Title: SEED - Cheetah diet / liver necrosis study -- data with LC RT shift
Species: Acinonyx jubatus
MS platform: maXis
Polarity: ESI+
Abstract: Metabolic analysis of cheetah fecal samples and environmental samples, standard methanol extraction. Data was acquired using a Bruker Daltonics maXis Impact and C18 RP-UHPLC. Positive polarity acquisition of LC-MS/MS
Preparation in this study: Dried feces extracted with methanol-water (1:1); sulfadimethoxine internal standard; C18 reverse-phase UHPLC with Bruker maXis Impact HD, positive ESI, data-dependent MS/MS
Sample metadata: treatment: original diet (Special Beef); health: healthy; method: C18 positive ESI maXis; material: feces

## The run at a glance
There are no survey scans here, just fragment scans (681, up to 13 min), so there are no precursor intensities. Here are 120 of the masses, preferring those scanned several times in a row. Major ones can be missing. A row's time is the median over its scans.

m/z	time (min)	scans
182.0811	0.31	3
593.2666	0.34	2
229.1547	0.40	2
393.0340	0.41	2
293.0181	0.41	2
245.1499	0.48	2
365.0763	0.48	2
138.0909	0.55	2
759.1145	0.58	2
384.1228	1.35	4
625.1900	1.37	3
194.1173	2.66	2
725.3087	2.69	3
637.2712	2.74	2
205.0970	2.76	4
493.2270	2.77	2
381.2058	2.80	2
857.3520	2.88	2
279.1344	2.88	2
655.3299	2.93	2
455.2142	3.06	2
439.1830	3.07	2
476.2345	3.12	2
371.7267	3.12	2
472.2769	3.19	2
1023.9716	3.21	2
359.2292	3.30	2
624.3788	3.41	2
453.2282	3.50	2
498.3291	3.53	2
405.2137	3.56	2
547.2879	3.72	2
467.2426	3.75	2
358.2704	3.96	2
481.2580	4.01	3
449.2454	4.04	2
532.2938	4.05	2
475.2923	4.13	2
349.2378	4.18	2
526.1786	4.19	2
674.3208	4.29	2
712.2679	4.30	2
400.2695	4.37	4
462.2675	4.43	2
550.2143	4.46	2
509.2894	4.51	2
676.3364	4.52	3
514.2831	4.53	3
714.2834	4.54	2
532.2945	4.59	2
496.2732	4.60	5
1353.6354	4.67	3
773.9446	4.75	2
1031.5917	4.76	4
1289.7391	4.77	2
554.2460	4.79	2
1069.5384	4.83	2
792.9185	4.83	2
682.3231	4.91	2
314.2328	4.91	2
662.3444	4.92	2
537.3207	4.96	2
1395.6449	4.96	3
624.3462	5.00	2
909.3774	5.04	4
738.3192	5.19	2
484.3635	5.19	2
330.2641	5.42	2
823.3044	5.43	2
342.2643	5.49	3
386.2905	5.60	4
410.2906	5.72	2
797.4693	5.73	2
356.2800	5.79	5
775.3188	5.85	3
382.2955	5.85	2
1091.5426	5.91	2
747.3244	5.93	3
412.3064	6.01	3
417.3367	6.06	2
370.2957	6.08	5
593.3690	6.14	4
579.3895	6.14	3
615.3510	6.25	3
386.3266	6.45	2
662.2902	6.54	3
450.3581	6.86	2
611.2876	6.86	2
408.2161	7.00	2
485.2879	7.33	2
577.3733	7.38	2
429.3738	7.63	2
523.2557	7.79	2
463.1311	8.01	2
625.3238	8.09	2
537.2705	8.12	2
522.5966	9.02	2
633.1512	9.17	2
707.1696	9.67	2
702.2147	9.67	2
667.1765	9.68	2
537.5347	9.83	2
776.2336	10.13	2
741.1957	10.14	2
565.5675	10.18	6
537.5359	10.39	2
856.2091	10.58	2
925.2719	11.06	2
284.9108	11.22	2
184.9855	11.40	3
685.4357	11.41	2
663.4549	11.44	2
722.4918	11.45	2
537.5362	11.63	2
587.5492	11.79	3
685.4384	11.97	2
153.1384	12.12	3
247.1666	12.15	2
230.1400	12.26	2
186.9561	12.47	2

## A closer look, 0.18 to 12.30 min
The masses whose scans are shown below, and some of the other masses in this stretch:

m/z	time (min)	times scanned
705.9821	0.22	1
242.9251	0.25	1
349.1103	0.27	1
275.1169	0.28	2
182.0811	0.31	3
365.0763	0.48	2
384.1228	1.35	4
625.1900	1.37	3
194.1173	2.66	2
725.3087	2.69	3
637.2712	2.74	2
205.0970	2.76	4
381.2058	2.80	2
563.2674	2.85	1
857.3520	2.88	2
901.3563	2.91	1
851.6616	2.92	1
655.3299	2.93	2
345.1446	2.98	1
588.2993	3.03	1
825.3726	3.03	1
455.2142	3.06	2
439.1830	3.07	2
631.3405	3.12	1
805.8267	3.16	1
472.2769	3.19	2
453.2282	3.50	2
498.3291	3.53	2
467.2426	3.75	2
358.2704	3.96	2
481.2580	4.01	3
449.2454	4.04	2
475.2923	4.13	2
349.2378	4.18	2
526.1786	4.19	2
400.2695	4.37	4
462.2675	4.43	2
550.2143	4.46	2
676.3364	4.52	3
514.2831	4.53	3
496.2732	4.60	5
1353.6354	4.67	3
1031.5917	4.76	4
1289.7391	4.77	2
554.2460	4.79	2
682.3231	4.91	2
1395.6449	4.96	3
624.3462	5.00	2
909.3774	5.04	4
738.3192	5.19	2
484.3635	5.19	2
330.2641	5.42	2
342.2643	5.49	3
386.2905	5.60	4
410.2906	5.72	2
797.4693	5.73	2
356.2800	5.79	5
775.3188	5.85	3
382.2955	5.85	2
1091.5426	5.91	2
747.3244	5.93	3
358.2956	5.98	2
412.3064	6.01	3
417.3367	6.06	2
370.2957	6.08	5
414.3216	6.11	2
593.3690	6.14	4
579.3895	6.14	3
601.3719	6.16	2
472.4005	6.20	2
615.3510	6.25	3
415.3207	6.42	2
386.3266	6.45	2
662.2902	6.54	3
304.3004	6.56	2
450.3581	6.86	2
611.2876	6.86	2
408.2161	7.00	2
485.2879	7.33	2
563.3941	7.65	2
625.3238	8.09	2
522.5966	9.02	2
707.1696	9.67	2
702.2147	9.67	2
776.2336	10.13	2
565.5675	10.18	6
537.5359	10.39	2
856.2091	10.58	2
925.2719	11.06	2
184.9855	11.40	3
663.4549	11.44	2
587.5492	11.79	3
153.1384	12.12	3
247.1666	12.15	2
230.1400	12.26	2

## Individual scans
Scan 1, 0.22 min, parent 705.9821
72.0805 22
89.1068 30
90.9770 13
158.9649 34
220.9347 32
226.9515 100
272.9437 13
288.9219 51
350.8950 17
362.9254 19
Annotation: Small ions: 89.1068 C4H13N2+, 72.0805 C4H10N+. Formula: undetermined. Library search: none.

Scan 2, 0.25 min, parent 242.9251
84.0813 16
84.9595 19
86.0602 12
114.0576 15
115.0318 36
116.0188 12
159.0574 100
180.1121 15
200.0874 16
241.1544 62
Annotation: Formula: undetermined. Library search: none.

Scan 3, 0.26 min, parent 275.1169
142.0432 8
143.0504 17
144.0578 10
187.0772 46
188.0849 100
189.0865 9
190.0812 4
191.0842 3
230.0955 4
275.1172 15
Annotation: Candidate ion formulas, none certain: C10H19N4O3S+, score 0.43. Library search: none.

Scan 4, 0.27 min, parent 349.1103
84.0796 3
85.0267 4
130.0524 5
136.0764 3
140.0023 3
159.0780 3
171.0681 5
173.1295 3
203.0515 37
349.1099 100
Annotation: C12H22NaO10+; most likely C12H22O10 as [M+Na]+. No structure assigned.
Ranked candidates for C12H22O10 [M+Na]+: 0.47 Neohesperidose, CC1OC(OC2C(O)OC(CO)C(O)C2O)C(O)C(O)C1O; 0.08 CC1OC(OC2OC(CO)C(O)C(O)C2O)C(O)C(O)C1O; 0.07 beta-Glcp-(1->3)-Fucp, CC1OC(O)C(O)C(OC2OC(CO)C(O)C(O)C2O)C1O; 0.04 beta-Fucp-(1->3)-Glcp, CC1OC(OC2C(O)C(O)OC(CO)C2O)C(O)C(O)C1O; 0.34 other
Peak assignments: 349.1099 C12H22NaO10+ (precursor); 203.0515 C6H12NaO6+; 85.0267 C2H6NaO2+

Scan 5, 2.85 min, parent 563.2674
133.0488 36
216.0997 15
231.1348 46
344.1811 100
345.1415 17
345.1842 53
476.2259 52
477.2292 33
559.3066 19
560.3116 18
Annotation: C22H39N6O11+; most likely C22H38N6O11 as [M+H]+. No structure assigned. A better scan would help confirm this.
Ranked candidates for C22H38N6O11 [M+H]+: 0.12 CCC(C)C(NC(=O)C(CCC(=O)O)NC(=O)C(CCC(N)=O)NC(=O)C(N)CO)C(=O)NC(CO)C(=O)O (in silico); 0.88 other
Peak assignments: 477.2292 C18H33N6O9+ (loss of C4H6O2); 344.1811 C15H26N3O6+; 133.0488 C5H9O4+

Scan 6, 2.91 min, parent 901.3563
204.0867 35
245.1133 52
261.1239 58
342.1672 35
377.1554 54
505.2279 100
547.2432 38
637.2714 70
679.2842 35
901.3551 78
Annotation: Formula: undetermined. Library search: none.

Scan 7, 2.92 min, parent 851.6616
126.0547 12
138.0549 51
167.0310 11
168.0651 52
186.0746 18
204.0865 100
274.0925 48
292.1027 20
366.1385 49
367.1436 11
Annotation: Small ions: 138.0549 C7H8NO2+, 126.0547 C6H8NO2+. Formula: undetermined. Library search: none.

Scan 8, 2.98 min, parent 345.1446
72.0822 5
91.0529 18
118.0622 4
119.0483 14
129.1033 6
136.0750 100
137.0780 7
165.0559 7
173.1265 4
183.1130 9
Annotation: Likely Tyr-Tyr, NC(Cc1ccc(O)cc1)C(=O)NC(Cc1ccc(O)cc1)C(=O)O or a close isomer (C18H20N2O5, [M+H]+). Likely class: Carboxylic acids and derivatives.
Ranked candidates for C18H20N2O5 [M+H]+: 0.43 Tyr-Tyr, NC(Cc1ccc(O)cc1)C(=O)NC(Cc1ccc(O)cc1)C(=O)O; 0.57 other
Peak assignments: 183.1130 C9H15N2O2+; 136.0750 C8H10NO+; 119.0483 C8H7O+

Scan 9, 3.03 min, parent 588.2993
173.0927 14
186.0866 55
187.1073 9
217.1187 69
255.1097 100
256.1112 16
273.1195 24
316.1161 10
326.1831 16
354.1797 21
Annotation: C24H42N7O10+; most likely C24H41N7O10 as [M+H]+. No structure assigned. A better scan would help confirm this.
Peak assignments: 354.1797 C17H26N2O6+•; 273.1195 C10H17N4O5+; 187.1073 C8H15N2O3+; 186.0866 C7H12N3O3+; 173.0927 C7H13N2O3+

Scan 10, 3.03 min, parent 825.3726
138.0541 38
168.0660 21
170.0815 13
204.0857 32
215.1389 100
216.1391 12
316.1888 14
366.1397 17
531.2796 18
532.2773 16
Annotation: Small ions: 170.0815 C8H12NO3+, 168.0660 C8H10NO3+. Formula: undetermined. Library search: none.

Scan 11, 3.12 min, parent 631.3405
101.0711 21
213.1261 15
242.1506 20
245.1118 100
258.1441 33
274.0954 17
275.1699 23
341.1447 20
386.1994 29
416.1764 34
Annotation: Small ions: 101.0711 C4H9N2O+. Formula: undetermined. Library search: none.

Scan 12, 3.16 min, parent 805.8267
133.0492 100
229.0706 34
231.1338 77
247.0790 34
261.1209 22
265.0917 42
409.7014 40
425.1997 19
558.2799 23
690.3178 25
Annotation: Formula: undetermined. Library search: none.

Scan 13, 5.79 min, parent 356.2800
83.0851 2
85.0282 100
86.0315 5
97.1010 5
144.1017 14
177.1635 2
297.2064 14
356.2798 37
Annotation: Fragments are those of a acylcarnitine. Mass fits CAR 13:1, C20H37NO4, as [M+H]+. The chain is known only by its carbons and double bonds.
Peak assignments: 356.2798 C20H38NO4+ (precursor); 297.2064 C17H29O4+ (loss of C3H9N); 144.1017 C7H14NO2+; 97.1010 C7H13+; 85.0282 C4H5O2+

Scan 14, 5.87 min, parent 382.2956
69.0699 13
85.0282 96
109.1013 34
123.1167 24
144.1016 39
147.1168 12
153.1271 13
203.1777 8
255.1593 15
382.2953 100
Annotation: The ion is C22H40NO4+.
Peak assignments: 382.2953 C22H40NO4+ (precursor); 255.1593 C14H23O4+; 153.1271 C10H17O+; 147.1168 C11H15+; 144.1016 C7H14NO2+; 123.1167 C9H15+; 109.1013 C8H13+; 85.0282 C4H5O2+; 69.0699 C5H9+

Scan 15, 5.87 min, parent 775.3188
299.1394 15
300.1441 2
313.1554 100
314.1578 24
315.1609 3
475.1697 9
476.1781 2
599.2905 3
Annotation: C40H47N4O12+; most likely C40H46N4O12 as [M+H]+. No structure assigned. Likely class: Tetrapyrroles and derivatives.
Peak assignments: 475.1697 C23H27N2O9+; 313.1554 C18H21N2O3+; 299.1394 C17H19N2O3+

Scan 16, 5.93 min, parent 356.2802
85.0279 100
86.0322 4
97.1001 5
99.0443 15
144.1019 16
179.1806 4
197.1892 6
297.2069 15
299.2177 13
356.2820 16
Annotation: CAR 13:1, C20H37NO4, [M+H]+; acylcarnitine by its class-specific fragments.
Peak assignments: 356.2820 C20H38NO4+ (precursor); 297.2069 C17H29O4+ (loss of C3H9N); 197.1892 C13H25O+; 144.1019 C7H14NO2+; 99.0443 C5H7O2+; 85.0279 C4H5O2+

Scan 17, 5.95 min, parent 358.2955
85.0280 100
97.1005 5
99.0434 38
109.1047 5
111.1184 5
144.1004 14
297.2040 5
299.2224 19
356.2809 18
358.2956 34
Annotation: Lipid: CAR 13:0 (C20H39NO4, [M+H]+).
Peak assignments: 358.2956 C20H40NO4+ (precursor); 299.2224 C17H31O4+ (loss of C3H9N); 99.0434 C5H7O2+; 97.1005 C7H13+; 85.0280 C4H5O2+

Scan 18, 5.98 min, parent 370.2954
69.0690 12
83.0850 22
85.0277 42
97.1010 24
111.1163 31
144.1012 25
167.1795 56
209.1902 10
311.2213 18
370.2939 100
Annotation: Lipid: CAR 14:1 (C21H39NO4, [M+H]+). Double-bond position and branching are not determined.
Peak assignments: 370.2939 C21H40NO4+ (precursor); 311.2213 C18H31O4+ (loss of C3H9N); 209.1902 C14H25O+; 167.1795 C12H23+; 144.1012 C7H14NO2+; 111.1163 C8H15+; 97.1010 C7H13+; 85.0277 C4H5O2+; 83.0850 C6H11+; 69.0690 C5H9+

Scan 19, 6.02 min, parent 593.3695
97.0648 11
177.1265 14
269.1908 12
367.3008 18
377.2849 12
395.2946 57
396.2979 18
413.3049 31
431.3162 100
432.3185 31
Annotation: C33H53O9+; most likely C33H52O9 as [M+H]+. No structure assigned.
Peak assignments: 431.3162 C27H43O4+; 413.3049 C27H41O3+; 395.2946 C27H39O2+; 367.3008 C26H39O+; 269.1908 C19H25O+; 177.1265 C12H17O+; 97.0648 C6H9O+

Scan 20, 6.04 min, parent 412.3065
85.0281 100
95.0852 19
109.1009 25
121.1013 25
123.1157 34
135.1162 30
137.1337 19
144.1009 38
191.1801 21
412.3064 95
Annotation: [M+H]+ of CAR 16:2;O, C23H41NO5 (rule-based lipid annotation). The places of the oxygens and of any double bond are not determined.
Peak assignments: 412.3064 C23H42NO5+ (precursor); 191.1801 C14H23+; 144.1009 C7H14NO2+; 135.1162 C10H15+; 123.1157 C9H15+; 121.1013 C9H13+; 109.1009 C8H13+; 95.0852 C7H11+; 85.0281 C4H5O2+

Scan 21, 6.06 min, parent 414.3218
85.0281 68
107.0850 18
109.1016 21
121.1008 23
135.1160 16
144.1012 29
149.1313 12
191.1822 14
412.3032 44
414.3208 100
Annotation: Level 3: CAR 16:1;O | C23H43NO5 | [M+H]+.
Peak assignments: 414.3208 C23H44NO5+ (precursor); 144.1012 C7H14NO2+; 135.1160 C10H15+; 121.1008 C9H13+; 109.1016 C8H13+; 107.0850 C8H11+; 85.0281 C4H5O2+

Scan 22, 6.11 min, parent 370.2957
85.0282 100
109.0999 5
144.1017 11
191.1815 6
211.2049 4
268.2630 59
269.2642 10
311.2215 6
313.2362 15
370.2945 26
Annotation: Fragments are those of a acylcarnitine. Mass fits CAR 14:1, C21H39NO4, as [M+H]+. Double-bond position and branching are not determined.
Peak assignments: 370.2945 C21H40NO4+ (precursor); 313.2362 C18H33O4+ (loss of C3H7N); 311.2215 C18H31O4+ (loss of C3H9N); 268.2630 C17H34NO+; 211.2049 C14H27O+; 144.1017 C7H14NO2+; 85.0282 C4H5O2+

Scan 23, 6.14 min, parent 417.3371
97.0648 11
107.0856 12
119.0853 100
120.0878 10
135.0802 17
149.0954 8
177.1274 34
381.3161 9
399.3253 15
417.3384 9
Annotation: The ion is C27H45O3+. Likely class: Steroids and steroid derivatives.
Peak assignments: 417.3384 C27H45O3+ (precursor); 399.3253 C27H43O2+ (loss of H2O); 381.3161 C27H41O+ (loss of 2 H2O); 177.1274 C12H17O+; 149.0954 C10H13O+; 135.0802 C9H11O+; 119.0853 C9H11+; 107.0856 C8H11+; 97.0648 C6H9O+

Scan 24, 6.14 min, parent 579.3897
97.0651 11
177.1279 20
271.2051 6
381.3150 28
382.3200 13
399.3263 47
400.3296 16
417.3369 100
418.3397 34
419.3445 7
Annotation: C33H55O8+; most likely C33H54O8 as [M+H]+. No structure assigned.
Peak assignments: 417.3369 C27H45O3+; 399.3263 C27H43O2+; 381.3150 C27H41O+; 271.2051 C19H27O+; 177.1279 C12H17O+; 97.0651 C6H9O+

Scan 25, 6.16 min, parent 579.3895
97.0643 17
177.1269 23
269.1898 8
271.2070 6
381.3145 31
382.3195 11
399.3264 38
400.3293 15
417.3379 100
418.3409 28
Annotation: C33H55O8+; most likely C33H54O8 as [M+H]+. No structure assigned.
Peak assignments: 417.3379 C27H45O3+; 399.3264 C27H43O2+; 381.3145 C27H41O+; 269.1898 C19H25O+; 177.1269 C12H17O+; 97.0643 C6H9O+

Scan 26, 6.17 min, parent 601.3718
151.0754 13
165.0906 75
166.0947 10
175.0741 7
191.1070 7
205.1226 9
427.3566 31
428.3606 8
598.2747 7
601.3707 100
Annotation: Appears at about the same time as scan 24, and the two masses fit one molecule, C33H54O8, as [M+H]+ there and [M+Na]+ here. The ion is then C33H54NaO8+.
Peak assignments: 601.3707 C33H54NaO8+ (precursor); 427.3566 C29H47O2+; 205.1226 C13H17O2+; 191.1070 C12H15O2+; 165.0906 C10H13O2+; 151.0754 C9H11O2+

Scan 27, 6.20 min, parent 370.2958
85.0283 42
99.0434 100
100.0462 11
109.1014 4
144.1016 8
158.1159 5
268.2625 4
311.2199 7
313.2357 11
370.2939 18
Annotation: Lipid: CAR 14:1 (C21H39NO4, [M+H]+). The chain is known only by its carbons and double bonds.
Peak assignments: 370.2939 C21H40NO4+ (precursor); 313.2357 C18H33O4+ (loss of C3H7N); 311.2199 C18H31O4+ (loss of C3H9N); 144.1016 C7H14NO2+; 109.1014 C8H13+; 99.0434 C5H7O2+; 85.0283 C4H5O2+

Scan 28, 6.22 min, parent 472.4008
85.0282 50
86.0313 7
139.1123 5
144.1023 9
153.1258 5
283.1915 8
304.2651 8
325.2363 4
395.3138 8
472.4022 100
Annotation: [M+H]+ of CAR 20:0;O, C27H53NO5 (rule-based lipid annotation).
Peak assignments: 472.4022 C27H54NO5+ (precursor); 395.3138 C24H43O4+; 144.1023 C7H14NO2+; 139.1123 C9H15O+; 85.0282 C4H5O2+

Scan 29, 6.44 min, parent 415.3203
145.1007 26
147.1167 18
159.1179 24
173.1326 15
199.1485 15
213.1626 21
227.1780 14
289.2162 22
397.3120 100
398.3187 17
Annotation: trihydroxycholestanoic acid, C27H46O5, [M+H-2H2O]+, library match (level 2). SMILES CC(CCCC(C)C1CCC2C3C(O)CC4CC(O)CCC4(C)C3CC(O)C12C)C(=O)O.
Peak assignments: 289.2162 C19H29O2+; 213.1626 C16H21+; 199.1485 C15H19+; 173.1326 C13H17+; 147.1167 C11H15+; 145.1007 C11H13+

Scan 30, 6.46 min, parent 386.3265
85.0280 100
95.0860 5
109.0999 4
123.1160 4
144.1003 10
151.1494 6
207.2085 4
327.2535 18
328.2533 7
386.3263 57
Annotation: CAR 15:0, C22H43NO4, [M+H]+; acylcarnitine by its class-specific fragments. The spectrum gives chain length, not branching or attachment site.
Peak assignments: 386.3263 C22H44NO4+ (precursor); 327.2535 C19H35O4+ (loss of C3H9N); 95.0860 C7H11+; 85.0280 C4H5O2+

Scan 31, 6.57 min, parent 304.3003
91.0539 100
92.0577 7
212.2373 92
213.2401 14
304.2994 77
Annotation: Benzododecinium, CCCCCCCCCCCC[N+](C)(C)Cc1ccccc1 or a close isomer (C21H38N, [M]+).
Peak assignments: 304.2994 C21H38N+ (precursor); 212.2373 C14H30N+ (loss of C7H8); 91.0539 C7H7+

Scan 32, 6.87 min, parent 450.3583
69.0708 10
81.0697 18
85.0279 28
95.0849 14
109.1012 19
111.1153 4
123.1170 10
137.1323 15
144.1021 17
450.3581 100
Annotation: The ion is C27H48NO4+.
Peak assignments: 450.3581 C27H48NO4+ (precursor); 144.1021 C7H14NO2+; 137.1323 C10H17+; 123.1170 C9H15+; 109.1012 C8H13+; 95.0849 C7H11+; 85.0279 C4H5O2+; 81.0697 C6H9+

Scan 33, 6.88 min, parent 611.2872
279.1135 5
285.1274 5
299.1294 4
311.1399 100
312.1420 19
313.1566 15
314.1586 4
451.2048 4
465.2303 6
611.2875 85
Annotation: C35H39N4O6+; most likely C35H38N4O6 as [M+H]+. No structure assigned.
Peak assignments: 611.2875 C35H39N4O6+ (precursor); 313.1566 C21H19N3+•; 311.1399 C18H19N2O3+; 299.1294 C19H15N4+; 285.1274 C21H17O+; 279.1135 C17H15N2O2+

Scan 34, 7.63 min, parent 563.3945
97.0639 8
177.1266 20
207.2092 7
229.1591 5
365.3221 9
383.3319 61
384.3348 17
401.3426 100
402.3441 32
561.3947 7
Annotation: C33H55O7+; most likely C33H54O7 as [M+H]+. No structure assigned.
Peak assignments: 401.3426 C27H45O2+; 383.3319 C27H43O+; 229.1591 C16H21O+; 177.1266 C12H17O+; 97.0639 C6H9O+

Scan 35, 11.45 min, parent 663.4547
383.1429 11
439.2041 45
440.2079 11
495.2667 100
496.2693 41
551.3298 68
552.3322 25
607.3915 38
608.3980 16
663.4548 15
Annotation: Tris(2,4-di-tert-butylphenyl)phosphate, C42H63O4P, [M+H]+, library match (level 2). SMILES CC(C)(C)c1ccc(OP(=O)(Oc2ccc(C(C)(C)C)cc2C(C)(C)C)Oc2ccc(C(C)(C)C)cc2C(C)(C)C)c(C(C)(C)C)c1 A positional isomer or stereoisomer could give the same spectrum.
Peak assignments: 663.4548 C42H64O4P+ (precursor); 608.3980 C38H57O4P+•; 607.3915 C38H56O4P+ (loss of C4H8); 551.3298 C34H48O4P+; 495.2667 C30H40O4P+; 439.2041 C26H32O4P+

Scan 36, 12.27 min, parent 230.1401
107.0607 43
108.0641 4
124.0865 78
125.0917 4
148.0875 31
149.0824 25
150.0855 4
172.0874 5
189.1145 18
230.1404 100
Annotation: The ion is C12H16N5+.
Peak assignments: 230.1404 C12H16N5+ (precursor); 172.0874 C10H10N3+ (loss of C2H6N2); 149.0824 C7H9N4+ (loss of C5H7N); 148.0875 C8H10N3+ (loss of C4H6N2); 124.0865 C6H10N3+; 107.0607 C6H7N2+

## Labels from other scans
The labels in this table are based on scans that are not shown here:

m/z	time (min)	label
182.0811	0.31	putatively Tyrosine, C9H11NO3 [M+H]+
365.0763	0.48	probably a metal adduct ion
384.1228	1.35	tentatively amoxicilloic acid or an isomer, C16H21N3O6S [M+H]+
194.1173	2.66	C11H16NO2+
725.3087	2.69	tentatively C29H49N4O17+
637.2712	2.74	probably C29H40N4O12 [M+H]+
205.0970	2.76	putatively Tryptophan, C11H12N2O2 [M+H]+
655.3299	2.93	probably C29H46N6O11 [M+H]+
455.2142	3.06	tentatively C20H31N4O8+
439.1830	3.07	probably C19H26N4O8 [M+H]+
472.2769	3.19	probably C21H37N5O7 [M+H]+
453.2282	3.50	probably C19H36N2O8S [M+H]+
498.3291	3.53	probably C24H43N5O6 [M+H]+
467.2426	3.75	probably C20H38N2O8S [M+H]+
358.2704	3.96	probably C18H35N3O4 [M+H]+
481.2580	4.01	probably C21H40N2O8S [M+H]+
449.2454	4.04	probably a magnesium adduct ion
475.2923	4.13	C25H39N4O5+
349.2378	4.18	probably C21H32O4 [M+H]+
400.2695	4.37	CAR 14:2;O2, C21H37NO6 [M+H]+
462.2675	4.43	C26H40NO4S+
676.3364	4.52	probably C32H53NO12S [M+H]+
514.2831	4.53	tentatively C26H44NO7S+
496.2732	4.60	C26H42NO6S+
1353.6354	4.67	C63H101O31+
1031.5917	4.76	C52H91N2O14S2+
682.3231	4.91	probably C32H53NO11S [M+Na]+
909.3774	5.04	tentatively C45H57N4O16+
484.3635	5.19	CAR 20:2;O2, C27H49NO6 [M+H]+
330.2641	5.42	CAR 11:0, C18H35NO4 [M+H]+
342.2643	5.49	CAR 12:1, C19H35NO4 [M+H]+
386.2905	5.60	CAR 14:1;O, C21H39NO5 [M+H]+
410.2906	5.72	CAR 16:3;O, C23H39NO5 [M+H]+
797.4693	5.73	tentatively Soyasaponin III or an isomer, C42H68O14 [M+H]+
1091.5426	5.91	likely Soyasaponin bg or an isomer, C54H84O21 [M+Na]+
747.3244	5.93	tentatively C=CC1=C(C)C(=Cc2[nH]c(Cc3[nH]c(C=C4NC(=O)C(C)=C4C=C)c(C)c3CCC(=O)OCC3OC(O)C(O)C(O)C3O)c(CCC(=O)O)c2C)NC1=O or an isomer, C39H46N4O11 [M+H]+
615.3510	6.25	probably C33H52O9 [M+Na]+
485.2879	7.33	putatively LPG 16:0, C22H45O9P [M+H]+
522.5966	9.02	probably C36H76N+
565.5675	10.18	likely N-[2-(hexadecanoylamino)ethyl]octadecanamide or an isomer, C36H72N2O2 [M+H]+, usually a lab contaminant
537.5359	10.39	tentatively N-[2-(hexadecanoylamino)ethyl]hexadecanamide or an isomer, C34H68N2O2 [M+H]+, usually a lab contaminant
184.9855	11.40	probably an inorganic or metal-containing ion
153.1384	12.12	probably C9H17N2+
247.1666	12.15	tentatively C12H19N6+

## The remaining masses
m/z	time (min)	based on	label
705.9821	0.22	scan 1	unassigned
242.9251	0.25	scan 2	unassigned
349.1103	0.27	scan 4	probably C12H22O10 [M+Na]+
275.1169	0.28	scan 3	unassigned
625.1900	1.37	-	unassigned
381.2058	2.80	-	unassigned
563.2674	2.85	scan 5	probably C22H38N6O11 [M+H]+
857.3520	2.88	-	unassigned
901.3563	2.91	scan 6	unassigned
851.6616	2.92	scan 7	unassigned
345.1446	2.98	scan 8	likely Tyr-Tyr or an isomer, C18H20N2O5 [M+H]+
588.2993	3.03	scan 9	probably C24H41N7O10 [M+H]+
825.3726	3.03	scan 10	unassigned
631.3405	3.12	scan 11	unassigned
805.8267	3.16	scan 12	unassigned
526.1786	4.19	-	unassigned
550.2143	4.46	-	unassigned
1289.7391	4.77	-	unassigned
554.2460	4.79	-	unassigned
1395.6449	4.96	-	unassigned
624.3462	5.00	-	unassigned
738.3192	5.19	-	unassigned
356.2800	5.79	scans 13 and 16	CAR 13:1, C20H37NO4 [M+H]+
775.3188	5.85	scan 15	probably C40H46N4O12 [M+H]+
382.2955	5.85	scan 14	C22H40NO4+
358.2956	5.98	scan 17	CAR 13:0, C20H39NO4 [M+H]+
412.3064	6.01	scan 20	CAR 16:2;O, C23H41NO5 [M+H]+
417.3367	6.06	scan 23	C27H45O3+
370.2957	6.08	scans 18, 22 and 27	CAR 14:1, C21H39NO4 [M+H]+
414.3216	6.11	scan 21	CAR 16:1;O, C23H43NO5 [M+H]+
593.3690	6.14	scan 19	probably C33H52O9 [M+H]+
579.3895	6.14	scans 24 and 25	probably C33H54O8 [M+H]+
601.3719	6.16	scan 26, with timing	probably [M+Na]+ of the molecule that gives 579.3895 (C33H54O8)
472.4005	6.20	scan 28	CAR 20:0;O, C27H53NO5 [M+H]+
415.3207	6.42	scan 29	putatively trihydroxycholestanoic acid, C27H46O5 [M+H-2H2O]+
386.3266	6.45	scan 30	CAR 15:0, C22H43NO4 [M+H]+
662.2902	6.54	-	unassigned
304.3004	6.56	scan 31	Benzododecinium or an isomer, C21H38N [M]+, usually a lab contaminant
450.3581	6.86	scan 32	C27H48NO4+
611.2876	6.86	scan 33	probably C35H38N4O6 [M+H]+
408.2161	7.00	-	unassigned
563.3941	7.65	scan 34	probably C33H54O7 [M+H]+
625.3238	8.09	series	probably an ethoxylated polymer, one of a series 44.026 Da apart in neutral mass
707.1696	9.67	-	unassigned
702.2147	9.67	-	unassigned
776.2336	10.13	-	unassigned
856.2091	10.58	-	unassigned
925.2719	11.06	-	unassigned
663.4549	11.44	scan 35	putatively Tris(2,4-di-tert-butylphenyl)phosphate, C42H63O4P [M+H]+, usually a lab contaminant
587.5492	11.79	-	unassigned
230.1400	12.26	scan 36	C12H16N5+

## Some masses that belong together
- At 6.14 min, 2 masses probably come from one molecule, C33H54O8: 579.3895 [M+H]+ and 601.3719 [M+Na]+.